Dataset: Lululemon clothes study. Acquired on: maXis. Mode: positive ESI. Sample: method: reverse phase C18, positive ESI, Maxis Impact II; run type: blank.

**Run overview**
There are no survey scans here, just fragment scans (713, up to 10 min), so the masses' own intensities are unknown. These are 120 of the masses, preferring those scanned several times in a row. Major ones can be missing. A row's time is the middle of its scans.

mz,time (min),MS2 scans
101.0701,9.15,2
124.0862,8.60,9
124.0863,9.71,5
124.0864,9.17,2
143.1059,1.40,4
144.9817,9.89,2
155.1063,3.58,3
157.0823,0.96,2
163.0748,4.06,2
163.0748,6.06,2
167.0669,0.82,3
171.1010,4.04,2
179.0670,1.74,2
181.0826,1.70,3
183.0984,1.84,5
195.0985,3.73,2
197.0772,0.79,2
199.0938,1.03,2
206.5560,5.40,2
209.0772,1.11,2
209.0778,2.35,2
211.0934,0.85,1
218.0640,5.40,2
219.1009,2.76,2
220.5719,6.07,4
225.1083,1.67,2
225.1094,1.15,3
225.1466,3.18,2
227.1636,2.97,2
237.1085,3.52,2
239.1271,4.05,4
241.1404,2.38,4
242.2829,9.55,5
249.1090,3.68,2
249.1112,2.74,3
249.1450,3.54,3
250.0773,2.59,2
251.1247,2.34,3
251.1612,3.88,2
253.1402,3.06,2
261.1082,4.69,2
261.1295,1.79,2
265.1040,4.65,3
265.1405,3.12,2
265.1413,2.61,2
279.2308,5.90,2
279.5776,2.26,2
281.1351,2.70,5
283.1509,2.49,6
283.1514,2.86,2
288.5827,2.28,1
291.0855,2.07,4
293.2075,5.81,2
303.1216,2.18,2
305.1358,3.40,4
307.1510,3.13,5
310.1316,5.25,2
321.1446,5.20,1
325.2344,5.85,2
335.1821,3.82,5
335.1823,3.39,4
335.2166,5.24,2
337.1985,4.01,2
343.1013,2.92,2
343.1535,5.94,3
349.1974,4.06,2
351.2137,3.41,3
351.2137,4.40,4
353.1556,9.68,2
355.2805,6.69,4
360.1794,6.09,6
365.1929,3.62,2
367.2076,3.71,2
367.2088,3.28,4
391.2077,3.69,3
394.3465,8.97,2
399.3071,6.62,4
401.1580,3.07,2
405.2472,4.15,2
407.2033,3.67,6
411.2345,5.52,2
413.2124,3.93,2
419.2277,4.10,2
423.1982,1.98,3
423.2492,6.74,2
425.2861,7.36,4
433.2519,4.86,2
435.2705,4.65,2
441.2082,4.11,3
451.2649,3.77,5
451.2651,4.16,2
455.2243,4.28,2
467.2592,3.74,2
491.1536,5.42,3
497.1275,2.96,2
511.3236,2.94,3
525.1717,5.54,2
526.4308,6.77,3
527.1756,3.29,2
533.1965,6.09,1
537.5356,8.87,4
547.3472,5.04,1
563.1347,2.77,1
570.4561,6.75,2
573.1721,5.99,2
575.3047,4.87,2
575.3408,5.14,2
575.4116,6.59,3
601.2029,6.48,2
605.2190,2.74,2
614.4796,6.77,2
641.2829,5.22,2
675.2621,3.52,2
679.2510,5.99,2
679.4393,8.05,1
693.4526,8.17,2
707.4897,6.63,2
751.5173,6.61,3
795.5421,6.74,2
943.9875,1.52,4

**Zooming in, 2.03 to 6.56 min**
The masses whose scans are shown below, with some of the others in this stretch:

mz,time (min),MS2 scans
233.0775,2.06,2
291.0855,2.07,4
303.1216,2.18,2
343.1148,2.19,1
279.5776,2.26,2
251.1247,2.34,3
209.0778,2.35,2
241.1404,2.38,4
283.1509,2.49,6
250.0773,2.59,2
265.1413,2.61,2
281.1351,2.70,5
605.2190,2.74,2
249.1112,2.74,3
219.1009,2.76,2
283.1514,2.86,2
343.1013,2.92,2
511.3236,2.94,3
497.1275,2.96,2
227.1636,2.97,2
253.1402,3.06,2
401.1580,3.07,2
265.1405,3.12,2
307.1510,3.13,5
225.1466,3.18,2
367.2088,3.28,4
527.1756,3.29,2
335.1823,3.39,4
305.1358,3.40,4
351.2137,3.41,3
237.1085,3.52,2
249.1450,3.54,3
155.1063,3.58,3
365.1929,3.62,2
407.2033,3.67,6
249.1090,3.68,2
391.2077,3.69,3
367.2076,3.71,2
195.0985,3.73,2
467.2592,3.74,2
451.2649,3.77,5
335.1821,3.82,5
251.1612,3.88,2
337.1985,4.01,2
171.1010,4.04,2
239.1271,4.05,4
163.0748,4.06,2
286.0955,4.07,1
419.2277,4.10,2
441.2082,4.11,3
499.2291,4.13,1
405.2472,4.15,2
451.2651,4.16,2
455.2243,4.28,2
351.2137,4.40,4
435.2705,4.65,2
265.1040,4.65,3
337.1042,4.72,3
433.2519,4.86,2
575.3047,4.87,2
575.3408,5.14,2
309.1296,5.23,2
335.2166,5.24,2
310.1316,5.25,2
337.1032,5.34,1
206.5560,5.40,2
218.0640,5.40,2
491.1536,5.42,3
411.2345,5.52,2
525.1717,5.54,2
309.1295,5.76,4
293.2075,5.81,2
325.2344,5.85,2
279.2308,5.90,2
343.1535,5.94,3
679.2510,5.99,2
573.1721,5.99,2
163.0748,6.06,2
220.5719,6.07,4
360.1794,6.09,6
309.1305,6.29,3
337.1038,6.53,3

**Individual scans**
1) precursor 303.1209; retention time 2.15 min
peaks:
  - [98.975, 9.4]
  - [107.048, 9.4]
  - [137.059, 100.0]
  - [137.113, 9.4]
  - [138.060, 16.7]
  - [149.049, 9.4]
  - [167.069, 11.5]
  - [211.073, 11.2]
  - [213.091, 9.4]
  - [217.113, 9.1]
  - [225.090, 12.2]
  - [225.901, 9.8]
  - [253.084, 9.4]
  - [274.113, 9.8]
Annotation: Ion formula C17H19O5+; adduct and structure open. A better scan would help confirm this.
Assigned peaks:
  107.048 = C7H7O+
  137.059 = C8H9O2+
  167.069 = C9H11O3+
  213.091 = C14H13O2+ (C3H6O3 lost)
  225.090 = C15H13O2+ (C2H6O3 lost)
  253.084 = C16H13O3+

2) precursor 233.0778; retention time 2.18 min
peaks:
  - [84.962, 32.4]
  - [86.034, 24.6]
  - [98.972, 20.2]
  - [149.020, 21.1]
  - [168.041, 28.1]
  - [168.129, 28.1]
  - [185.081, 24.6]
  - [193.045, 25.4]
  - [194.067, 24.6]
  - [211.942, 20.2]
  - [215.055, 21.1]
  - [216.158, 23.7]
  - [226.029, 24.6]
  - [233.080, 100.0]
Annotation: Best ion formula, uncertain: C11H14NaO4+. This ion alone may not settle the call.

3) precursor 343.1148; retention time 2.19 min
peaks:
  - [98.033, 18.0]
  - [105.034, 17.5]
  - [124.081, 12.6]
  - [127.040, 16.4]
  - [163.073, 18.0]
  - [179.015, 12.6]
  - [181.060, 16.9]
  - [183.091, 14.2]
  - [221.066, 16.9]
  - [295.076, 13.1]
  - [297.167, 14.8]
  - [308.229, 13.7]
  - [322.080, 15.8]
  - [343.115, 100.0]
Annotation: Losses from the precursor: C6H10O5 to 181.060. Low-mass fragments fit 98.033 C3H4N3O+.

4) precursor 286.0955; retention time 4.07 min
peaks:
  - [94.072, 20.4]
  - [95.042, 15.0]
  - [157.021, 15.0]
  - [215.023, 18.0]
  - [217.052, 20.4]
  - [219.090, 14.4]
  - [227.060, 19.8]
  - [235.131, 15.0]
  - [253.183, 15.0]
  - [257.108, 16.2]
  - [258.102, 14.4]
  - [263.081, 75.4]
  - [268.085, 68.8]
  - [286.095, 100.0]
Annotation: Losses from the precursor: H2O to 268.085, CO to 258.102.

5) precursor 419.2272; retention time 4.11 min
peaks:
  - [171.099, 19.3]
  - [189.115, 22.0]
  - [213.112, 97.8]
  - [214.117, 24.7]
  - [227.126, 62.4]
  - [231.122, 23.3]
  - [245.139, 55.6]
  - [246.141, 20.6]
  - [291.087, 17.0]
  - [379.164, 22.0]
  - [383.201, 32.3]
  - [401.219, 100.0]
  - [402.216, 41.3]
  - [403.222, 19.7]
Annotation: Best ion formula, uncertain: C20H35O9+. A better scan would help confirm this.

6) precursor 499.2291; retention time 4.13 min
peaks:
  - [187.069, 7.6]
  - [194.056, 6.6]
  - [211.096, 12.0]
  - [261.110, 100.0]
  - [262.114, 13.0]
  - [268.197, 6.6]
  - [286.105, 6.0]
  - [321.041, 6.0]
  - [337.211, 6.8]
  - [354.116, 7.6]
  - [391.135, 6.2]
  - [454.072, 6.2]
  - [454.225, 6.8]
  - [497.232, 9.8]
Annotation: Best ion formula, uncertain: C26H36NaO8+.
Assigned peaks:
  337.211 = C21H30NaO2+

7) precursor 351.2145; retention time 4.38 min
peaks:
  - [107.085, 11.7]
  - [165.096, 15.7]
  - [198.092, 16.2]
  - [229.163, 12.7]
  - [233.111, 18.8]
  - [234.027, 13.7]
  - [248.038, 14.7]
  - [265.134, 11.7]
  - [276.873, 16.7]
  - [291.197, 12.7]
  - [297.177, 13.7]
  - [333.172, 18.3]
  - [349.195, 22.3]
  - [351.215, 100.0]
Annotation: Best ion formula, uncertain: C20H31O5+. A better scan would help confirm this. Some main peaks are unassigned, so the spectrum may be mixed.

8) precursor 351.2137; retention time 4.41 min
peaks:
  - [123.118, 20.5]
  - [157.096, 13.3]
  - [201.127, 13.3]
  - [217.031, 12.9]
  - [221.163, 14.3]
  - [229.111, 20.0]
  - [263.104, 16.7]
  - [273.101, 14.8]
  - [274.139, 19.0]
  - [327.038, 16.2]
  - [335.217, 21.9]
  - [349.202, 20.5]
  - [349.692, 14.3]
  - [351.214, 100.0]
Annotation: Best ion formula, uncertain: C20H31O5+. A better scan would help confirm this.

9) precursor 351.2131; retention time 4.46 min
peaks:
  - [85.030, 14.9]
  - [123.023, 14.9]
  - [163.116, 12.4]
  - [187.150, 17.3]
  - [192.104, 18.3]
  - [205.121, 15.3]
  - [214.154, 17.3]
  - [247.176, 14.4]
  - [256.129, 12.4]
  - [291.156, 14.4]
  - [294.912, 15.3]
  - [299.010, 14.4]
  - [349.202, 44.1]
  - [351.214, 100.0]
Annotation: Best ion formula, uncertain: C20H31O5+. A better scan would help confirm this.

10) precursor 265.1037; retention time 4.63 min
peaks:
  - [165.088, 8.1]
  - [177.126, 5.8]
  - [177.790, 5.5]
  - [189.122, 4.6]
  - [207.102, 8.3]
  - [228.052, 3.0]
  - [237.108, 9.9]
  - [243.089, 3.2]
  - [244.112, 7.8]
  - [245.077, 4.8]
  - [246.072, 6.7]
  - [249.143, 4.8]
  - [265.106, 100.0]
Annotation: Best ion formula, uncertain: C12H18NaO5+. This ion alone may not settle the call.

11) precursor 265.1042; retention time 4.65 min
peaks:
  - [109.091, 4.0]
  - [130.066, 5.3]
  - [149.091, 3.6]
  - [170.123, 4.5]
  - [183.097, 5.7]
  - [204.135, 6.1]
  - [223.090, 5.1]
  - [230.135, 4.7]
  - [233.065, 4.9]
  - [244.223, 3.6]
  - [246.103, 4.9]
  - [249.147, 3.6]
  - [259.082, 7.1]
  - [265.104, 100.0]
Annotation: Best ion formula, uncertain: C12H18NaO5+. This ion alone may not settle the call.

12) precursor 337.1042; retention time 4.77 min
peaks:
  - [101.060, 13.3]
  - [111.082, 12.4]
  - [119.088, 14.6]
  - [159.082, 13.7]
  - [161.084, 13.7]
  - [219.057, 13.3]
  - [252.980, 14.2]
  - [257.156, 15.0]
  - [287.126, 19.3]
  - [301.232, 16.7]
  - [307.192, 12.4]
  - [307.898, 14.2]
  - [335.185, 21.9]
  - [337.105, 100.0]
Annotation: Best ion formula, uncertain: C18H18NaO5+. This ion alone may not settle the call.

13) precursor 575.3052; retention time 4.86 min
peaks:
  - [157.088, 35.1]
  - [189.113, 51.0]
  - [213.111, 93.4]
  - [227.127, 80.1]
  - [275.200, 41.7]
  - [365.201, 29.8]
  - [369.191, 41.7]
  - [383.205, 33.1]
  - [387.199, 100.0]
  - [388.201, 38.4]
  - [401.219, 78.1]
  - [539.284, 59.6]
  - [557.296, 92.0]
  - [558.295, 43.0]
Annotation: Best ion formula, uncertain: C28H47O12+.
Assigned peaks:
  157.088 = C8H13O3+
  189.113 = C9H17O4+
  213.111 = C11H17O4+
  227.127 = C12H19O4+
  275.200 = C18H27O2+
  369.191 = C19H29O7+
  383.205 = C20H31O7+
  387.199 = C19H31O8+
  401.219 = C20H33O8+
  539.284 = C28H43O10+ (2 H2O lost)
  557.296 = C28H45O11+ (H2O lost)

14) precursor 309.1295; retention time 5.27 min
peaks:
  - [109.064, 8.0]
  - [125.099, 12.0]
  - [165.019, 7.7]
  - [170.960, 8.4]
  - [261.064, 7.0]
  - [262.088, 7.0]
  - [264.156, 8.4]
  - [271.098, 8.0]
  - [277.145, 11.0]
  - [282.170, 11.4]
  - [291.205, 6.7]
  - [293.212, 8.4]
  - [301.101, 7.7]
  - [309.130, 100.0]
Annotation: Ion formula C14H22NaO6+; adduct and structure open. This ion alone may not settle the call.

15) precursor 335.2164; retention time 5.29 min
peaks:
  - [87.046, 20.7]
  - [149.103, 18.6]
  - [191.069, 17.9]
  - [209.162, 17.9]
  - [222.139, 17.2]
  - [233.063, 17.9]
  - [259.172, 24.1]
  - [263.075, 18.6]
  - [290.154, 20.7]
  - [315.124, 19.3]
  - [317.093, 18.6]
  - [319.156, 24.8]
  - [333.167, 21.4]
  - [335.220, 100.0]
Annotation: Best ion formula, uncertain: C18H32NaO4+. This ion alone may not settle the call. Some main peaks are unassigned, so the spectrum may be mixed.

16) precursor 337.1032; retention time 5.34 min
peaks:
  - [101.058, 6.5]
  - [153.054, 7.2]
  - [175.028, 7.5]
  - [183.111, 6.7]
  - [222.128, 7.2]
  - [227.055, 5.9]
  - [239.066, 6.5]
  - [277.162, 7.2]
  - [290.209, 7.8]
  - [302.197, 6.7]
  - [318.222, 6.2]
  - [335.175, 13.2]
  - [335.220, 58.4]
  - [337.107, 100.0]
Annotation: Best ion formula, uncertain: C18H18NaO5+. This ion alone may not settle the call.

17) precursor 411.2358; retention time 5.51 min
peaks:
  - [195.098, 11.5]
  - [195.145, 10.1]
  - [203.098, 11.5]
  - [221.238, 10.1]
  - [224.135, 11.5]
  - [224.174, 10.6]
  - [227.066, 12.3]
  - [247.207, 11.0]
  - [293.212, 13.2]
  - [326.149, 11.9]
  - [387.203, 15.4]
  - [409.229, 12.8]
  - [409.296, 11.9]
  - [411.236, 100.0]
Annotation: Ion formula C20H36NaO7+; adduct and structure open. This ion alone may not settle the call.

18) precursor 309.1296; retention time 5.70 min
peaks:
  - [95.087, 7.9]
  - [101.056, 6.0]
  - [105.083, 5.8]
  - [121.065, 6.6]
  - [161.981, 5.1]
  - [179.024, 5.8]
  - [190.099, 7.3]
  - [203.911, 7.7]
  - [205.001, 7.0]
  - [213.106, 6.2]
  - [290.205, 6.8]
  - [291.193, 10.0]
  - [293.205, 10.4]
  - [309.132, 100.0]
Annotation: Best ion formula, uncertain: C14H22NaO6+. This ion alone may not settle the call.

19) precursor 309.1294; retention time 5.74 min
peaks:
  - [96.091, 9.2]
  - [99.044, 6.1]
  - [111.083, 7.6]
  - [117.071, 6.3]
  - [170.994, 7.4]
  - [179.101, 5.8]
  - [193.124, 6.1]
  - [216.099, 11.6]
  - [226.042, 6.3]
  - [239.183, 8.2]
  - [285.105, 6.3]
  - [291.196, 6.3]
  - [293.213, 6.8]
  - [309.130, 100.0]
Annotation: Best ion formula, uncertain: C14H22NaO6+. This ion alone may not settle the call.

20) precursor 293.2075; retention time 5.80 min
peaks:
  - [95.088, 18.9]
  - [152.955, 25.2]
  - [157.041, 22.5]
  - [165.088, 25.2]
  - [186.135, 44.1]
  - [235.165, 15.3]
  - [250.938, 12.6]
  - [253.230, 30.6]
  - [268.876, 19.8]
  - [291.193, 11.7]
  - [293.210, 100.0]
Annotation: Best ion formula, uncertain: C18H29O3+. A better scan would help confirm this.

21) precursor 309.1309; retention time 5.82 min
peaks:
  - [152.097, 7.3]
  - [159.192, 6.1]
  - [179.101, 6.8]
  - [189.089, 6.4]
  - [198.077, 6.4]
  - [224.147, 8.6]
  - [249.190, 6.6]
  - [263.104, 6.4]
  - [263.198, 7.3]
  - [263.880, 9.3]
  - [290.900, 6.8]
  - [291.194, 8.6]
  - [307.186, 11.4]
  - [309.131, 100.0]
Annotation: Best ion formula, uncertain: C14H22NaO6+. This ion alone may not settle the call.

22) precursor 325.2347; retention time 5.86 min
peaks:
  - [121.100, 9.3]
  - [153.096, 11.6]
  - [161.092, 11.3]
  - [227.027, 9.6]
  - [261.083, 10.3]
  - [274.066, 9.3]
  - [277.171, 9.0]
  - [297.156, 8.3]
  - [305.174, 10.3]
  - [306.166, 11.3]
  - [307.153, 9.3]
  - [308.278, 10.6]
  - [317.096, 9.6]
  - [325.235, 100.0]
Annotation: Best ion formula, uncertain: C17H34NaO4+. This ion alone may not settle the call.

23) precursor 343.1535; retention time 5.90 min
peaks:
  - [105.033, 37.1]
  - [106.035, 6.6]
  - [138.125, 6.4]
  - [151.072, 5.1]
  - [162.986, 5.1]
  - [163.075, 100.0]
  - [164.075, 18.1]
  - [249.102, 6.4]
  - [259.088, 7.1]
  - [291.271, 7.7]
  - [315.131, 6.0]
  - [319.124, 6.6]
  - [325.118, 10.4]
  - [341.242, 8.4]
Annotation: Likely Di(propylene glycol) dibenzoate, CC(COCC(C)OC(=O)c1ccccc1)OC(=O)c1ccccc1 or a close isomer (C20H22O5, [M+H]+). A better scan would help confirm this.
Assigned peaks:
  105.033 = C7H5O+
  163.075 = C10H11O2+
Candidates for C20H22O5 [M+H]+, with the chance of each:
  Di(propylene glycol) dibenzoate, CC(COCC(C)OC(=O)c1ccccc1)OC(=O)c1ccccc1 0.47
  2-(2-benzoyloxypropoxy)propyl benzoate, CC(COC(=O)c1ccccc1)OCC(C)OC(=O)c1ccccc1 0.06
  3-(3-benzoyloxypropoxy)propyl benzoate, O=C(OCCCOCCCOC(=O)c1ccccc1)c1ccccc1 0.04
  other 0.43

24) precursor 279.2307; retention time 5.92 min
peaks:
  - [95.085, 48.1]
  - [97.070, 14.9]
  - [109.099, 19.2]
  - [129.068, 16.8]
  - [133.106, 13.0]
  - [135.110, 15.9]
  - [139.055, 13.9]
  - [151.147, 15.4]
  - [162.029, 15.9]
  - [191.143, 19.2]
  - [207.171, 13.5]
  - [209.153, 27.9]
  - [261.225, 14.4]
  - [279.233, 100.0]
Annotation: Best ion formula, uncertain: C18H31O2+.

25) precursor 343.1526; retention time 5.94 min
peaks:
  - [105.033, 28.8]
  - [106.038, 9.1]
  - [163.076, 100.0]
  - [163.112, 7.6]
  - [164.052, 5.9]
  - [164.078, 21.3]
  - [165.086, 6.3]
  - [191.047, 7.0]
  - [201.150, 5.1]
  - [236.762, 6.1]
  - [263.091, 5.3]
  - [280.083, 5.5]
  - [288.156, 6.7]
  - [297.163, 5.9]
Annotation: Tentatively Di(propylene glycol) dibenzoate, CC(COCC(C)OC(=O)c1ccccc1)OC(=O)c1ccccc1 (C20H22O5, [M+H]+). A better scan would help confirm this.
Assigned peaks:
  105.033 = C7H5O+
  163.076 = C10H11O2+
  163.112 = C11H15O+
  263.091 = C14H15O5+ (C6H8 lost)
Candidates for C20H22O5 [M+H]+, with the chance of each:
  Di(propylene glycol) dibenzoate, CC(COCC(C)OC(=O)c1ccccc1)OC(=O)c1ccccc1 0.59
  2-(2-benzoyloxypropoxy)propyl benzoate, CC(COC(=O)c1ccccc1)OCC(C)OC(=O)c1ccccc1 0.08
  3-(3-benzoyloxypropoxy)propyl benzoate, O=C(OCCCOCCCOC(=O)c1ccccc1)c1ccccc1 0.04
  other 0.29

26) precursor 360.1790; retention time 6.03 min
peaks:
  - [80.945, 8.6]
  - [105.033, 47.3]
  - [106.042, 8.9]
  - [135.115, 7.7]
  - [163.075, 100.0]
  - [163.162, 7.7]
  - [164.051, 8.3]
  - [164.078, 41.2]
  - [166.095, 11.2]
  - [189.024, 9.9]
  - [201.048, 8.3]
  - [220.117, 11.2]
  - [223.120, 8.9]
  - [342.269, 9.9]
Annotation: C20H26NO5+; most likely C20H25NO5 as [M+H]+. No structure assigned.
Assigned peaks:
  105.033 = C7H5O+
  135.115 = C10H15+
  163.075 = C10H11O2+
  220.117 = C9H18NO5+

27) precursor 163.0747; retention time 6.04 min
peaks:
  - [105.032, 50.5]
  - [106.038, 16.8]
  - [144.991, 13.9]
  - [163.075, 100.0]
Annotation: C10H11O2+; most likely C10H10O2 as [M+H]+. No structure assigned.
Assigned peaks:
  105.032 = C7H5O+ (C3H6O lost)
  163.075 = C10H11O2+ (precursor)
Candidates, with the chance of each:
  Benzoylacetone, CC(=O)CC(=O)c1ccccc1 as [M+H]+ 0.46
  3-hydroxypropyl benzoate, O=C(OCCCO)c1ccccc1 as [M+H-H2O]+ 0.03
  2-hydroxypropyl benzoate, CC(O)COC(=O)c1ccccc1 as [M+H-H2O]+ 0.03
  other 0.48

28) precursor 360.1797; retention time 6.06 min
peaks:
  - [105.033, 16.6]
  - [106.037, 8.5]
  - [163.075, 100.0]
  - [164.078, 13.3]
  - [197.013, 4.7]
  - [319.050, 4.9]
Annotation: Ion formula C20H26NO5+; adduct and structure open. A better scan would help confirm this.
Assigned peaks:
  105.033 = C7H5O+
  163.075 = C10H11O2+

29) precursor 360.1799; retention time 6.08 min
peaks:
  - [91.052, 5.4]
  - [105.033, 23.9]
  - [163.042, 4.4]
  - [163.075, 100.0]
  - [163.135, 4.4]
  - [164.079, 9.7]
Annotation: Tentatively Di(propylene glycol) dibenzoate, CC(COCC(C)OC(=O)c1ccccc1)OC(=O)c1ccccc1 (C20H22O5, [M+NH4]+).
Assigned peaks:
  105.033 = C7H5O+
  163.075 = C10H11O2+
Candidates for C20H22O5 [M+NH4]+, with the chance of each:
  Di(propylene glycol) dibenzoate, CC(COCC(C)OC(=O)c1ccccc1)OC(=O)c1ccccc1 0.60
  2-(2-benzoyloxypropoxy)propyl benzoate, CC(COC(=O)c1ccccc1)OCC(C)OC(=O)c1ccccc1 0.14
  2-(1-benzoyloxypropan-2-yloxy)propyl benzoate, CC(COC(=O)c1ccccc1)OC(C)COC(=O)c1ccccc1 0.06
  3-(3-benzoyloxypropoxy)propyl benzoate, O=C(OCCCOCCCOC(=O)c1ccccc1)c1ccccc1 0.04
  other 0.16

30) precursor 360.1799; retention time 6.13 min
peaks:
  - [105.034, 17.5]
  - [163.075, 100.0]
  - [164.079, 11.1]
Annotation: Tentatively Di(propylene glycol) dibenzoate, CC(COCC(C)OC(=O)c1ccccc1)OC(=O)c1ccccc1 (C20H22O5, [M+NH4]+).
Assigned peaks:
  105.034 = C7H5O+
  163.075 = C10H11O2+
Candidates for C20H22O5 [M+NH4]+, with the chance of each:
  Di(propylene glycol) dibenzoate, CC(COCC(C)OC(=O)c1ccccc1)OC(=O)c1ccccc1 0.60
  2-(2-benzoyloxypropoxy)propyl benzoate, CC(COC(=O)c1ccccc1)OCC(C)OC(=O)c1ccccc1 0.14
  2-(1-benzoyloxypropan-2-yloxy)propyl benzoate, CC(COC(=O)c1ccccc1)OC(C)COC(=O)c1ccccc1 0.06
  3-(3-benzoyloxypropoxy)propyl benzoate, O=C(OCCCOCCCOC(=O)c1ccccc1)c1ccccc1 0.04
  other 0.16

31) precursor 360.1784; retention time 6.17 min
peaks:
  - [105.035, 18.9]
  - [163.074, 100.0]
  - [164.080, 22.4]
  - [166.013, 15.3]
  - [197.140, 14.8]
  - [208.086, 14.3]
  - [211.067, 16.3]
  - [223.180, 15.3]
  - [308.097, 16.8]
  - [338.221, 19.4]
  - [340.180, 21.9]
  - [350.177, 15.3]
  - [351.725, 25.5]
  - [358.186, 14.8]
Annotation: Ion formula C20H26NO5+; adduct and structure open. A better scan would help confirm this. Some main peaks are unassigned, so the spectrum may be mixed.

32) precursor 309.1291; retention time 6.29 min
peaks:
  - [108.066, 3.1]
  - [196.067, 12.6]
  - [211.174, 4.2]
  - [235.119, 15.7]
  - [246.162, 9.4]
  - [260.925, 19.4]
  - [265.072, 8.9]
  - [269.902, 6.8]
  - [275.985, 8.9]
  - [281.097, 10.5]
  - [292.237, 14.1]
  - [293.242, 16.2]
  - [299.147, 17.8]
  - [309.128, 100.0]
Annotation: Best ion formula, uncertain: C14H22NaO6+. This ion alone may not settle the call.

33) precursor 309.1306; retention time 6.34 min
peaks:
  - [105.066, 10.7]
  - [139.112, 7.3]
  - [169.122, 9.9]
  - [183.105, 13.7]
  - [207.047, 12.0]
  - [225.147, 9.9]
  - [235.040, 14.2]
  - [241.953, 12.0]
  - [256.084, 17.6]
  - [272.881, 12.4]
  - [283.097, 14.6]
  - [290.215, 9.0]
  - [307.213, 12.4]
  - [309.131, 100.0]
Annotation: Ion formula C14H22NaO6+; adduct and structure open. This ion alone may not settle the call.

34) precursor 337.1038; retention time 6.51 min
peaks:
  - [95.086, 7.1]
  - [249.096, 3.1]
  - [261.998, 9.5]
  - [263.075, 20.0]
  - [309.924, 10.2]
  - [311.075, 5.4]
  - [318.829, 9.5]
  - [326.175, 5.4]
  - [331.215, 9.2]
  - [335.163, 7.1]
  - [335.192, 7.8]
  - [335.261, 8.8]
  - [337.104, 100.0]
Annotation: Best ion formula, uncertain: C18H18NaO5+. This ion alone may not settle the call.

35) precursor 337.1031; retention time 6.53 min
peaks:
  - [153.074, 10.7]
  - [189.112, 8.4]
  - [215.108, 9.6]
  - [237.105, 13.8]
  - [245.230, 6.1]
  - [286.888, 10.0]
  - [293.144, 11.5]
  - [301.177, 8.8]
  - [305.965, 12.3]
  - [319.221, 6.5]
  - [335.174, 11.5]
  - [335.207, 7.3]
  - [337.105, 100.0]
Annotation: Best ion formula, uncertain: C18H18NaO5+. This ion alone may not settle the call.

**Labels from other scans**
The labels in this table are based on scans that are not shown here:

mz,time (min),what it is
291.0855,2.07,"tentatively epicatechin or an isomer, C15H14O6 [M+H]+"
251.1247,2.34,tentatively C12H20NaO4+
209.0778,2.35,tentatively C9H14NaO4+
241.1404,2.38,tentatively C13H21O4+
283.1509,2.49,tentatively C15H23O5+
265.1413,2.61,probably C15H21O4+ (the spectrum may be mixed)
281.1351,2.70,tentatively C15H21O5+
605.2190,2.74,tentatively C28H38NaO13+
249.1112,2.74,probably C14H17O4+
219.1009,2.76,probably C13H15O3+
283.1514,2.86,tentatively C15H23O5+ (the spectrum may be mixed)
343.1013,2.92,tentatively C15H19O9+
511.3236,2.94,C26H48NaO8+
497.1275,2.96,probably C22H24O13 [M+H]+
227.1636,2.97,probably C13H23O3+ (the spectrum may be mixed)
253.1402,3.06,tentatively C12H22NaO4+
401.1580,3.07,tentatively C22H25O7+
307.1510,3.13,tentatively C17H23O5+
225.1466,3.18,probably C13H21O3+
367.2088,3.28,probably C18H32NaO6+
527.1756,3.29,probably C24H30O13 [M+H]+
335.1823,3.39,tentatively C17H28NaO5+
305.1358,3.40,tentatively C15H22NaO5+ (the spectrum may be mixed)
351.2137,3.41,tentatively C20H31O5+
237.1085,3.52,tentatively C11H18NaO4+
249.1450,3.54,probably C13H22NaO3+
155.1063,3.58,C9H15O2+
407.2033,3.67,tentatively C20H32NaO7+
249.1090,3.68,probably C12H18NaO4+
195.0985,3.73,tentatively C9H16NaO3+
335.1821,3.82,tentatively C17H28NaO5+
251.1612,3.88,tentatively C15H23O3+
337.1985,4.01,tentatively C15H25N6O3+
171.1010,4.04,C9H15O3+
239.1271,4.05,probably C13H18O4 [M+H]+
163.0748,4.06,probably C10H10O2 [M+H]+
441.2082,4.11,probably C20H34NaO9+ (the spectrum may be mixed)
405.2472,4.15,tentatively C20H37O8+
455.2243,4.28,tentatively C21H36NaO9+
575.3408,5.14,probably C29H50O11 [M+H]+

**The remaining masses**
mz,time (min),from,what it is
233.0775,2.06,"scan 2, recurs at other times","tentatively C11H14NaO4+ (perhaps background, or a peak's tail)"
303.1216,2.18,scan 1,probably C17H19O5+
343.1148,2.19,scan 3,unknown
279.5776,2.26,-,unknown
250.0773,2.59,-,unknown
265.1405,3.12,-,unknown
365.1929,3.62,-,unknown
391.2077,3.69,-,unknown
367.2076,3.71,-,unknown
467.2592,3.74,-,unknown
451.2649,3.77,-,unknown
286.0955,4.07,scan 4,unknown
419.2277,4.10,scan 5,tentatively C20H35O9+
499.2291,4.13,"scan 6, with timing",probably [2M+Na]+ of the molecule that gives 239.1271 (C13H18O4)
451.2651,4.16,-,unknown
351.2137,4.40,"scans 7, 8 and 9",tentatively C20H31O5+ (the spectrum may be mixed)
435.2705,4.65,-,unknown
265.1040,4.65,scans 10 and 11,tentatively C12H18NaO5+
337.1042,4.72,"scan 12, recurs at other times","tentatively C18H18NaO5+ (perhaps background, or a peak's tail)"
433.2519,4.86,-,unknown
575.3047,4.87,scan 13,tentatively C28H47O12+
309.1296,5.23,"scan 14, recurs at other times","probably C14H22NaO6+ (perhaps background, or a peak's tail)"
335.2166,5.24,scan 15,tentatively C18H32NaO4+ (the spectrum may be mixed)
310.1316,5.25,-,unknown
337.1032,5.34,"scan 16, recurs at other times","tentatively C18H18NaO5+ (perhaps background, or a peak's tail)"
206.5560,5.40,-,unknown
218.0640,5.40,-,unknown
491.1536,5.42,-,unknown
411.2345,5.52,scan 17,probably C20H36NaO7+
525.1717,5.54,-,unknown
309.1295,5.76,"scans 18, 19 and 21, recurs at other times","tentatively C14H22NaO6+ (perhaps background, or a peak's tail)"
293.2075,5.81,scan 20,tentatively C18H29O3+
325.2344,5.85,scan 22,tentatively C17H34NaO4+
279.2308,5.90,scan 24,tentatively C18H31O2+
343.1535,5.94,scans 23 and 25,"likely Di(propylene glycol) dibenzoate or an isomer, C20H22O5 [M+H]+, usually a lab contaminant"
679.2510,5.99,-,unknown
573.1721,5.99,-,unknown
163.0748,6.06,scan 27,probably C10H10O2 [M+H]+
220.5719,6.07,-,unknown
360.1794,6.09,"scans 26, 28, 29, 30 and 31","tentatively Di(propylene glycol) dibenzoate, C20H22O5 [M+NH4]+, usually a lab contaminant"
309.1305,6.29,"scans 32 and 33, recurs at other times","tentatively C14H22NaO6+ (perhaps background, or a peak's tail)"
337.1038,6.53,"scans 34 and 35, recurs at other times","tentatively C18H18NaO5+ (perhaps background, or a peak's tail)"

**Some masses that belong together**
- At 4.05 min, 2 masses probably come from one molecule, C13H18O4: 239.1271 [M+H]+ and 499.2291 [2M+Na]+.